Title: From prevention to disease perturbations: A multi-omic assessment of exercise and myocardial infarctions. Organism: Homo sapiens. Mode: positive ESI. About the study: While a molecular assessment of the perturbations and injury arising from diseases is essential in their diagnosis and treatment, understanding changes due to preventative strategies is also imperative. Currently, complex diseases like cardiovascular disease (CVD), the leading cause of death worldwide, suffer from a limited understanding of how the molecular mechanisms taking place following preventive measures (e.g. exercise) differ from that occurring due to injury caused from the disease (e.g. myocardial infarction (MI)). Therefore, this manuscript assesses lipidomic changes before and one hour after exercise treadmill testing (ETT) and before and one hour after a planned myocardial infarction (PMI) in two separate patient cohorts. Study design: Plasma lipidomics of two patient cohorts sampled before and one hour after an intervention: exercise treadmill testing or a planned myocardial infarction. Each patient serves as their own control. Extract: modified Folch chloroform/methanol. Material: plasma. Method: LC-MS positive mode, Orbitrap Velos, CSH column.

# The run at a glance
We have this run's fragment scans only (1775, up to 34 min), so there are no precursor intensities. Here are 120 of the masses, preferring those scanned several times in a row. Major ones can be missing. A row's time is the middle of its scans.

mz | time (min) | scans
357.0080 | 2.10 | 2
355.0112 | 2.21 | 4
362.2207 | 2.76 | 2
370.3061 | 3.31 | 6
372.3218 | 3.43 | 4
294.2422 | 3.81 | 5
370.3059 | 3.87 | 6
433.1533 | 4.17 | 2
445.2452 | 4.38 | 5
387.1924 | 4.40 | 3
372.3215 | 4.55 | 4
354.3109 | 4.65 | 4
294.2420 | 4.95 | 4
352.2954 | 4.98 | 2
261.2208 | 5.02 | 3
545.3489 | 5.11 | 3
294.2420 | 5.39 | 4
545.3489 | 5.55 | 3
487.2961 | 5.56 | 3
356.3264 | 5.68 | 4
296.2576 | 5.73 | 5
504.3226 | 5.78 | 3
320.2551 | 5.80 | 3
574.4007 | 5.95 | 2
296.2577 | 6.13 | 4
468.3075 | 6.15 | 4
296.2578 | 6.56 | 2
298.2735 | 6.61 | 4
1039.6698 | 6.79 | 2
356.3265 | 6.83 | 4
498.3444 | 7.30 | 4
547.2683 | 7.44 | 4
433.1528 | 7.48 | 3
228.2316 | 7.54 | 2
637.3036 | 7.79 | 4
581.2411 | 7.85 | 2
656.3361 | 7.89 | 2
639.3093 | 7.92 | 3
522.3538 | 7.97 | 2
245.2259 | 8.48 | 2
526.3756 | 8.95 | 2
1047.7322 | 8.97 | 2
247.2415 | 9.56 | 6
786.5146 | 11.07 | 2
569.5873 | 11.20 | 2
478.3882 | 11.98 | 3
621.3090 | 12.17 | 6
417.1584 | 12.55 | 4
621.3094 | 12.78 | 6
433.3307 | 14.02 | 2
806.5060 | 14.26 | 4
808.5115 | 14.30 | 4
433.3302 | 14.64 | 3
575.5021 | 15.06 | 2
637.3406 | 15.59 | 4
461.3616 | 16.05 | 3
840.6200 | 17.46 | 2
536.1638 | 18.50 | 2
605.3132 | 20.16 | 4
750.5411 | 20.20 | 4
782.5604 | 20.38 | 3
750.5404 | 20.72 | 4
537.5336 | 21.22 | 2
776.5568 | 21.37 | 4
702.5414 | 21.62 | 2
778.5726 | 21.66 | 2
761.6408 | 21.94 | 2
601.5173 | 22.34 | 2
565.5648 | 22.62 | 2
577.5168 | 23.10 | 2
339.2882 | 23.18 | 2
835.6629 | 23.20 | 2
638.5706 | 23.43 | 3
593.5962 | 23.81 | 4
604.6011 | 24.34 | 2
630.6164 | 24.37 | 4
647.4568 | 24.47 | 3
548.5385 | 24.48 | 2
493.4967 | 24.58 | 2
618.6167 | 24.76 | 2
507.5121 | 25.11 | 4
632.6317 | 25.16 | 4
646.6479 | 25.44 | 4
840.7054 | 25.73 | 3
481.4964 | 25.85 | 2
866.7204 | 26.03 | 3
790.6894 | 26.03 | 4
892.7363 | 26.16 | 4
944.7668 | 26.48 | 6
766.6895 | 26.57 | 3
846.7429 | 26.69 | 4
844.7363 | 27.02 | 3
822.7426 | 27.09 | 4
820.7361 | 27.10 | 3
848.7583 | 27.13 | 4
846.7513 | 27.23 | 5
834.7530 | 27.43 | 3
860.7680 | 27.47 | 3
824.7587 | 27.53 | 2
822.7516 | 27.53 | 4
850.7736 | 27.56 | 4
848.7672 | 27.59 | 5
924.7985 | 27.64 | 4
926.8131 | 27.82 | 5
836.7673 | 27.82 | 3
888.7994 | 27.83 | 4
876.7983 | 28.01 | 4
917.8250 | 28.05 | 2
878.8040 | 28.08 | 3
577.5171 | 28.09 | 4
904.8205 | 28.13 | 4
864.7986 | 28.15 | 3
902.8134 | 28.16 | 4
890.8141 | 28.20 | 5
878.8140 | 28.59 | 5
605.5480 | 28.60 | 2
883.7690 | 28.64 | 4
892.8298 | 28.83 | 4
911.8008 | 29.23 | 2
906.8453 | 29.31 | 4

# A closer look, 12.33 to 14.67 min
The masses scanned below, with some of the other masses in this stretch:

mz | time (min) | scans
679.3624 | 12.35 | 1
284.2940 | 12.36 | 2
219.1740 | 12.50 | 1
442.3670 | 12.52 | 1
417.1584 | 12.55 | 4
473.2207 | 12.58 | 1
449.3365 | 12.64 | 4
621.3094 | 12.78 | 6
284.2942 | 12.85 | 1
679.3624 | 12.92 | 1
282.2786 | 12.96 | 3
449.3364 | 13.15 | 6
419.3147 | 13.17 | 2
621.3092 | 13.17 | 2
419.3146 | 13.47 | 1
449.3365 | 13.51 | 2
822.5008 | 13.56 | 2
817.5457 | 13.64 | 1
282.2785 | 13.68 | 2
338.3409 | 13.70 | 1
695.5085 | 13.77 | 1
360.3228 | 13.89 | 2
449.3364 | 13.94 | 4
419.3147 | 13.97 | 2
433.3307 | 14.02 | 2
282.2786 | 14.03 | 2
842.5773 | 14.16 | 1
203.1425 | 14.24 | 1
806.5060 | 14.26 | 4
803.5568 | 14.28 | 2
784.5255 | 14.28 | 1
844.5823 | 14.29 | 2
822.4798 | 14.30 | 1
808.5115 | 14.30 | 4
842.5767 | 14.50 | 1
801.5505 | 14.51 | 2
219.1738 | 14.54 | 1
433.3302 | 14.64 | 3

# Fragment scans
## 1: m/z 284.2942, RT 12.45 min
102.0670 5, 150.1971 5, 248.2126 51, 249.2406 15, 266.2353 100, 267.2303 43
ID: Tentative composition C18H38NO+. A better scan would help confirm this.

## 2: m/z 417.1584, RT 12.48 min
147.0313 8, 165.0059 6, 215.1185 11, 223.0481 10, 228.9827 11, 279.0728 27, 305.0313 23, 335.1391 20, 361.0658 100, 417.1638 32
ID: Tentative composition C19H31O6P2+. A better scan would help confirm this. Much of the strong signal is not assigned to this ion.

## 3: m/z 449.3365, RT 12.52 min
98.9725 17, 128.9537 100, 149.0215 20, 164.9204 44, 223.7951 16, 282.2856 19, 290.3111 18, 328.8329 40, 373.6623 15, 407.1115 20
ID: Tentative composition C26H45N2O4+. A better scan would help confirm this.

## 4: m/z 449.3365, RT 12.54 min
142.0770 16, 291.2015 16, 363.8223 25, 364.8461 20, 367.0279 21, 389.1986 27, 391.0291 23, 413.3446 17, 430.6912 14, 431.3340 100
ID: Tentative composition C26H45N2O4+. A better scan would help confirm this.

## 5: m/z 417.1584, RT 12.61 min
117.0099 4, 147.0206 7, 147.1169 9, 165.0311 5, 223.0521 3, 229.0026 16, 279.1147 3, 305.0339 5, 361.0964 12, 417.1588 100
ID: [M+H]+ of C19H30O6P2; best candidate, uncertain: CC(C)(C)c1ccc(OP2OCC3(COP(O)OC3)CO2)c(C(C)(C)C)c1.
Peak assignments:
147.0206: C5H8O3P+
147.1169: C11H15+
223.0521: C11H12O3P+
229.0026: C5H11O6P2+
279.1147: C15H20O3P+
305.0339: C11H15O6P2+
361.0964: C15H23O6P2+ (C4H8 lost)
417.1588: precursor
Structure candidates for C19H30O6P2 [M+H]+, most likely first:
CC(C)(C)c1ccc(OP2OCC3(COP(O)OC3)CO2)c(C(C)(C)C)c1 (0.58)
other (0.42)

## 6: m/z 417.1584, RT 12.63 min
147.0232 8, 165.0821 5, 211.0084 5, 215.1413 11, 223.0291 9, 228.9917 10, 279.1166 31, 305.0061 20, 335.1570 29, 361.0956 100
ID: [M+H]+ of C19H30O6P2; best candidate, uncertain: CC(C)(C)c1ccc(OP2OCC3(COP(O)OC3)CO2)c(C(C)(C)C)c1. A better scan would help confirm this.
Peak assignments:
223.0291: C7H13O4P2+
361.0956: C15H23O6P2+ (C4H8 lost)
Structure candidates for C19H30O6P2 [M+H]+, most likely first:
CC(C)(C)c1ccc(OP2OCC3(COP(O)OC3)CO2)c(C(C)(C)C)c1 (0.53)
other (0.47)

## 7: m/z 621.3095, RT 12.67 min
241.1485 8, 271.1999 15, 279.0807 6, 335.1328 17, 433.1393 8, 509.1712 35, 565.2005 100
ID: The ion is C33H51O7P2+. A better scan would help confirm this. Much of the strong signal is not assigned to this ion.

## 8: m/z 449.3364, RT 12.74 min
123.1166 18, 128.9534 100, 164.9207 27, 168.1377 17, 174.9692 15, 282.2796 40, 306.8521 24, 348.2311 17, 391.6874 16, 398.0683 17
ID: Tentative composition C26H45N2O4+. A better scan would help confirm this.

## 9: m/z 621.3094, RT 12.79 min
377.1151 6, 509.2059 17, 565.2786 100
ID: The ion is C33H51O7P2+. A better scan would help confirm this.

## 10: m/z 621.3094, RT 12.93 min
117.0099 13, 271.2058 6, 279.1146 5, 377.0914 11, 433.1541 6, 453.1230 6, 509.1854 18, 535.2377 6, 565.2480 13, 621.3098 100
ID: [M+H]+ of C33H50O7P2; best candidate, uncertain: CC(C)(C)c1ccc(OP2OCC3(CO2)COP(=O)(Oc2ccc(C(C)(C)C)cc2C(C)(C)C)OC3)c(C(C)(C)C)c1.
Peak assignments:
271.2058: C19H27O+
279.1146: C15H20O3P+
377.0914: C15H23O7P2+
433.1541: C19H31O7P2+
453.1230: C21H27O7P2+
509.1854: C25H35O7P2+
535.2377: C28H41O6P2+ (C5H10O lost)
565.2480: C29H43O7P2+ (C4H8 lost)
621.3098: precursor
Structure candidates for C33H50O7P2 [M+H]+, most likely first:
CC(C)(C)c1ccc(OP2OCC3(CO2)COP(=O)(Oc2ccc(C(C)(C)C)cc2C(C)(C)C)OC3)c(C(C)(C)C)c1 (0.55)
other (0.45)

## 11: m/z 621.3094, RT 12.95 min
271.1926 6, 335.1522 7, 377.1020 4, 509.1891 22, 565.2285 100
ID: The ion is C33H51O7P2+. A better scan would help confirm this. Much of the strong signal is not assigned to this ion.

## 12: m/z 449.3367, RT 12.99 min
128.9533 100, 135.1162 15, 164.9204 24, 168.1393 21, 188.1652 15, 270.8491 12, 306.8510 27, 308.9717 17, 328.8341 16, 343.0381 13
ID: The ion is C26H45N2O4+. A better scan would help confirm this.

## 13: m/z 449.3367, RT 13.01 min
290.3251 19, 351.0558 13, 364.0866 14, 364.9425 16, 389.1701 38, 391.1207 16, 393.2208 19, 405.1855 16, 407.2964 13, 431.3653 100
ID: Tentative composition C26H45N2O4+. A better scan would help confirm this. Much of the strong signal is not assigned to this ion.

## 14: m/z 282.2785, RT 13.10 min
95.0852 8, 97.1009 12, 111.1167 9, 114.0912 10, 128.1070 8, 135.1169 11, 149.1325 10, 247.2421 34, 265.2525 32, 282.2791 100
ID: Tentatively the lipid FA 18:1 amide (C18H35NO, [M+H]+).
Peak assignments:
95.0852: C7H11+
97.1009: C7H13+
111.1167: C8H15+
114.0912: C6H12NO+
128.1070: C7H14NO+
135.1169: C10H15+
149.1325: C11H17+
247.2421: C18H31+ (H2O + NH3 lost)
265.2525: C18H33O+ (NH3 lost)
282.2791: precursor

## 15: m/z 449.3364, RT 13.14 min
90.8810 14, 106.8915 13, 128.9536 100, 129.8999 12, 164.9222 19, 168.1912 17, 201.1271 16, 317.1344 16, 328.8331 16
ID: The ion is C26H45N2O4+. A better scan would help confirm this.

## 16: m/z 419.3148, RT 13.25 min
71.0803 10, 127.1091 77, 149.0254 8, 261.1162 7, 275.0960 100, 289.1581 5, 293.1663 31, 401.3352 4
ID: Tentative composition C26H43O4+. A better scan would help confirm this. Much of the strong signal is not assigned to this ion.

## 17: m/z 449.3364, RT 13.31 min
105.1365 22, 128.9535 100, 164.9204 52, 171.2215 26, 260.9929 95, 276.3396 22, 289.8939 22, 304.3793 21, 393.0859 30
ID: Tentative composition C26H45N2O4+. A better scan would help confirm this.

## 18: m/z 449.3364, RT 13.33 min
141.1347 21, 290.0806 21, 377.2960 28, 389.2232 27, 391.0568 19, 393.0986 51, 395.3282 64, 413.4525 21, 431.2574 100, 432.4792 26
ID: Tentative composition C26H45N2O4+. A better scan would help confirm this. Much of the strong signal is not assigned to this ion.

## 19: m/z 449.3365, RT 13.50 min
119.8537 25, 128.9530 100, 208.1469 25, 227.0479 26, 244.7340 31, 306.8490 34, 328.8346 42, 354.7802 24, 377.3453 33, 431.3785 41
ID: Tentative composition C26H45N2O4+. A better scan would help confirm this.

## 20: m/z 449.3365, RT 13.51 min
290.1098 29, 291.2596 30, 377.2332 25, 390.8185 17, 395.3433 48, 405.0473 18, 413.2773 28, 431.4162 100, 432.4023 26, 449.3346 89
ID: Tentative composition C26H45N2O4+. A better scan would help confirm this. Much of the strong signal is not assigned to this ion.

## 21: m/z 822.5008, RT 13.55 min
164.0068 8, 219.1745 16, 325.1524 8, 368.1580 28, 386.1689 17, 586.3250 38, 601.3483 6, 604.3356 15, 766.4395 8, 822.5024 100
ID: Ion C48H69N3NaO7+, likely [M+Na]+ of C48H69N3O7; structure open.
Peak assignments:
164.0068: C4H3N3NaO3+
219.1745: C15H23O+
325.1524: C17H22N2NaO3+
368.1580: C18H23N3NaO4+
386.1689: C18H25N3NaO5+
586.3250: C33H45N3NaO5+
766.4395: C44H61N3NaO7+ (C4H8 lost)
822.5024: precursor
Structure candidates for C48H69N3O7 [M+Na]+, most likely first:
CC(C)(C)c1cc(Cn2c(=O)n(Cc3cc(C(C)(C)C)c(O)c(C(C)(C)C)c3)c(=O)n(Cc3cc(C(C)(C)C)c(O)c(C(C)(C)CO)c3)c2=O)cc(C(C)(C)C)c1O (in silico) (0.07)
CC(C)(C)c1cc(Cn2c(=O)n(Cc3cc(C(C)(C)C)c(O)c(C(C)(C)C)c3)c(=O)n(C(O)c3cc(C(C)(C)C)c(O)c(C(C)(C)C)c3)c2=O)cc(C(C)(C)C)c1O (in silico) (0.04)
CC(C)(C)c1cc(Cn2c(=O)n(Cc3cc(C(C)(C)C)c(O)c(C(C)(C)C)c3)c(=O)n(Cc3cc(C(C)(C)C)c(O)c(C(C)(C)C)c3O)c2=O)cc(C(C)(C)C)c1O (in silico) (0.04)
other (0.85)

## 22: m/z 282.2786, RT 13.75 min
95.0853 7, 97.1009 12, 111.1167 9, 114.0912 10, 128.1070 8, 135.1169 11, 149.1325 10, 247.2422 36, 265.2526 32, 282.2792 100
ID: Tentatively the lipid FA 18:1 amide (C18H35NO, [M+H]+).
Peak assignments:
95.0853: C7H11+
97.1009: C7H13+
111.1167: C8H15+
114.0912: C6H12NO+
128.1070: C7H14NO+
135.1169: C10H15+
149.1325: C11H17+
247.2422: C18H31+ (H2O + NH3 lost)
265.2526: C18H33O+ (NH3 lost)
282.2792: precursor

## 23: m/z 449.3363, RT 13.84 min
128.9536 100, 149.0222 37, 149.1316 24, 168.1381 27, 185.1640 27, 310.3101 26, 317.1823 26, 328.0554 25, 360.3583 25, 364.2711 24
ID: Tentative composition C26H45N2O4+. A better scan would help confirm this.

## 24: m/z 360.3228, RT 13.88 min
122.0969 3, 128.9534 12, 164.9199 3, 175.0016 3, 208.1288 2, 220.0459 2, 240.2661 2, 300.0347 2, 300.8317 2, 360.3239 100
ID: The ion is C22H43NNaO+. This ion alone may not settle the call.

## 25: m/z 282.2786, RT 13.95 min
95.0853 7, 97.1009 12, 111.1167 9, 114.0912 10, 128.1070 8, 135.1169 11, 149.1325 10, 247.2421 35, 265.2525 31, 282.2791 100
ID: Tentatively the lipid FA 18:1 amide (C18H35NO, [M+H]+).
Peak assignments:
95.0853: C7H11+
97.1009: C7H13+
111.1167: C8H15+
114.0912: C6H12NO+
128.1070: C7H14NO+
135.1169: C10H15+
149.1325: C11H17+
247.2421: C18H31+ (H2O + NH3 lost)
265.2525: C18H33O+ (NH3 lost)
282.2791: precursor

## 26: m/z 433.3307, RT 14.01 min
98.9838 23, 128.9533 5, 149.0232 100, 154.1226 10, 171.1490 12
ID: Ion C27H45O4+, likely [M+H]+ of C27H44O4; structure open. Class: Benzene and substituted derivatives. A better scan would help confirm this.
Peak assignments:
149.0232: C8H5O3+

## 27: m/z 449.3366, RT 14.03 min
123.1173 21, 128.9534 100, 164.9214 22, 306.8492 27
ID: Tentative composition C26H45N2O4+. A better scan would help confirm this.

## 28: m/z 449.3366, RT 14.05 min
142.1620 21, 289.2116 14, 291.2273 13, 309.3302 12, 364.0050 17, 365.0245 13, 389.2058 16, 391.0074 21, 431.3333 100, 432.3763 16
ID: Tentative composition C26H45N2O4+. A better scan would help confirm this. Much of the strong signal is not assigned to this ion.

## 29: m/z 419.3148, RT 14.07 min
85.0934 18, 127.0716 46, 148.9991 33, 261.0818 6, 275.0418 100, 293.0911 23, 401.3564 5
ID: The ion is C26H43O4+. A better scan would help confirm this. Much of the strong signal is not assigned to this ion.

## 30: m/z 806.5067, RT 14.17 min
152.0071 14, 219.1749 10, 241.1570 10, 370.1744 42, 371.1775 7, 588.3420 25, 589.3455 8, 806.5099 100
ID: Tentatively CC(C)Cc1cc(Cn2c(=O)n(Cc3cc(CC(C)C)c(O)c(C(C)(C)C)c3)c(=O)n(Cc3cc(CC(C)C)c(O)c(C(C)(C)C)c3)c2=O)cc(C(C)(C)C)c1O or a related isomer (C48H69N3O6, [M+Na]+). Class: Benzene and substituted derivatives.
Peak assignments:
152.0071: C3H3N3NaO3+
219.1749: C15H23O+
370.1744: C18H25N3NaO4+
806.5099: precursor

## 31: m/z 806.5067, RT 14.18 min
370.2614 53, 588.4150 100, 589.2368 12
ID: Ion C48H69N3NaO6+, likely [M+Na]+ of C48H69N3O6; structure open. Class: Benzene and substituted derivatives. A better scan would help confirm this.
Peak assignments:
370.2614: C23H34N2O2+•

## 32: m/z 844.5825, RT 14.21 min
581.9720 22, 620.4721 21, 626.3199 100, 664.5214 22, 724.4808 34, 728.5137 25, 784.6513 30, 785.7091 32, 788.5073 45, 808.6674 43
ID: Tentative composition C49H83NO8P+. A better scan would help confirm this.

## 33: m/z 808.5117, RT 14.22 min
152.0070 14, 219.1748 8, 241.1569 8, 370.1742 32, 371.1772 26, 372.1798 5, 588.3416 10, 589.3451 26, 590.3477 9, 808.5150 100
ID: Tentative composition C48H69N3NaO6+. The selected precursor is its M+2 isotope peak.

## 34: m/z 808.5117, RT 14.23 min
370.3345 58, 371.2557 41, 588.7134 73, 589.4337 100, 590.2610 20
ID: Tentative composition C48H69N3NaO6+. The selected precursor is its M+2 isotope peak.

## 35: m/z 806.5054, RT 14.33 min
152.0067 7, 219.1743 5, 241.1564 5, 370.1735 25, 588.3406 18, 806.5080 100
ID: Tentatively CC(C)Cc1cc(Cn2c(=O)n(Cc3cc(CC(C)C)c(O)c(C(C)(C)C)c3)c(=O)n(Cc3cc(CC(C)C)c(O)c(C(C)(C)C)c3)c2=O)cc(C(C)(C)C)c1O or a related isomer (C48H69N3O6, [M+Na]+). Class: Benzene and substituted derivatives.
Peak assignments:
152.0067: C3H3N3NaO3+
219.1743: C15H23O+
241.1564: C15H22NaO+
370.1735: C18H25N3NaO4+
588.3406: C33H47N3NaO5+
806.5080: precursor

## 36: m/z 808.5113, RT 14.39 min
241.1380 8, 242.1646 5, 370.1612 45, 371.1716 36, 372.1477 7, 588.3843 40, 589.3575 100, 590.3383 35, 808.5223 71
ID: Tentative composition C48H69N3NaO6+. The selected precursor is its M+2 isotope peak.

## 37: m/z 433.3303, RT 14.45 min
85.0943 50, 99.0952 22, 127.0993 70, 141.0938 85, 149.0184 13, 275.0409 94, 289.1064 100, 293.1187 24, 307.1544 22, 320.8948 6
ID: Tentative composition C27H45O4+. A better scan would help confirm this. Much of the strong signal is not assigned to this ion.

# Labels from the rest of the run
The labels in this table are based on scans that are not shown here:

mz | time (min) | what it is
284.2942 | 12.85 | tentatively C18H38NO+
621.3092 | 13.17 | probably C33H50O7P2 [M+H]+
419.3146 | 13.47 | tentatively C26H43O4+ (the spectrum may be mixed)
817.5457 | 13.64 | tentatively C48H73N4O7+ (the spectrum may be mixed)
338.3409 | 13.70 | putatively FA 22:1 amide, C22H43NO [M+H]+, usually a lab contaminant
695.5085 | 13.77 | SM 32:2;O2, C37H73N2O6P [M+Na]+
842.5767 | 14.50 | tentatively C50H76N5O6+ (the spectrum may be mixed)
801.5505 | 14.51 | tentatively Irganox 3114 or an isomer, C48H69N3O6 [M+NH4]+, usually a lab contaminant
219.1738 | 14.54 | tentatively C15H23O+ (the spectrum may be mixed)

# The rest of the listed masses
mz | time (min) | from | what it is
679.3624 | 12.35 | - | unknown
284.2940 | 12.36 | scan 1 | tentatively C18H38NO+
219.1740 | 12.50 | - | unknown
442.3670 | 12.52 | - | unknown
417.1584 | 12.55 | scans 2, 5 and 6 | tentatively CC(C)(C)c1ccc(OP2OCC3(COP(O)OC3)CO2)c(C(C)(C)C)c1, C19H30O6P2 [M+H]+, usually a lab contaminant
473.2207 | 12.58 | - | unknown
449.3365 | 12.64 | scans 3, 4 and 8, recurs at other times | tentatively C26H45N2O4+ (perhaps background, or a peak's tail)
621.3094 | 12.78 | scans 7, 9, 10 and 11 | tentatively CC(C)(C)c1ccc(OP2OCC3(CO2)COP(=O)(Oc2ccc(C(C)(C)C)cc2C(C)(C)C)OC3)c(C(C)(C)C)c1, C33H50O7P2 [M+H]+, usually a lab contaminant
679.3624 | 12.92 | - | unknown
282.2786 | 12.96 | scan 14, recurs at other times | tentatively FA 18:1 amide, C18H35NO [M+H]+, usually a lab contaminant (perhaps background, or a peak's tail)
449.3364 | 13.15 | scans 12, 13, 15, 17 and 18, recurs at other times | probably C26H45N2O4+ (perhaps background, or a peak's tail)
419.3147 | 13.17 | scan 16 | tentatively C26H43O4+ (the spectrum may be mixed)
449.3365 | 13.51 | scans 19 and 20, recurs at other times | tentatively C26H45N2O4+ (perhaps background, or a peak's tail)
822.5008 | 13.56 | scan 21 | probably C48H69N3O7 [M+Na]+
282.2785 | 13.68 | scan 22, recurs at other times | tentatively FA 18:1 amide, C18H35NO [M+H]+, usually a lab contaminant (perhaps background, or a peak's tail)
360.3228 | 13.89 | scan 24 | probably C22H43NNaO+
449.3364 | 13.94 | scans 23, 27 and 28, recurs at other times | tentatively C26H45N2O4+ (perhaps background, or a peak's tail)
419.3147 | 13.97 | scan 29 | probably C26H43O4+ (the spectrum may be mixed)
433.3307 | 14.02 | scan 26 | probably C27H44O4 [M+H]+
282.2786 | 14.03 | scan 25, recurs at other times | tentatively FA 18:1 amide, C18H35NO [M+H]+, usually a lab contaminant (perhaps background, or a peak's tail)
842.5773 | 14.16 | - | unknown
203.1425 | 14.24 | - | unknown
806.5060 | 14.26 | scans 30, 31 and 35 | tentatively CC(C)Cc1cc(Cn2c(=O)n(Cc3cc(CC(C)C)c(O)c(C(C)(C)C)c3)c(=O)n(Cc3cc(CC(C)C)c(O)c(C(C)(C)C)c3)c2=O)cc(C(C)(C)C)c1O or an isomer, C48H69N3O6 [M+Na]+, usually a lab contaminant
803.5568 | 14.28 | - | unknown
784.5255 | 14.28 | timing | probably [M+H]+ of the molecule that gives 806.5060 (C48H69N3O6), usually a lab contaminant
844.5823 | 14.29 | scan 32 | tentatively C49H83NO8P+
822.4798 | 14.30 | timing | probably [M+K]+ of the molecule that gives 806.5060 (C48H69N3O6), usually a lab contaminant
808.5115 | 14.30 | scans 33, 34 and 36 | perhaps an isotope peak of C48H69N3NaO6+
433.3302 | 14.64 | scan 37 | tentatively C27H45O4+ (the spectrum may be mixed)

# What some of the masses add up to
- At 14.26 min, 3 masses probably come from one molecule, tentatively CC(C)Cc1cc(Cn2c(=O)n(Cc3cc(CC(C)C)c(O)c(C(C)(C)C)c3)c(=O)n(Cc3cc(CC(C)C)c(O)c(C(C)(C)C)c3)c2=O)cc(C(C)(C)C)c1O or an isomer (C48H69N3O6), usually a lab contaminant: 806.5060 [M+Na]+, 784.5255 [M+H]+ and 822.4798 [M+K]+.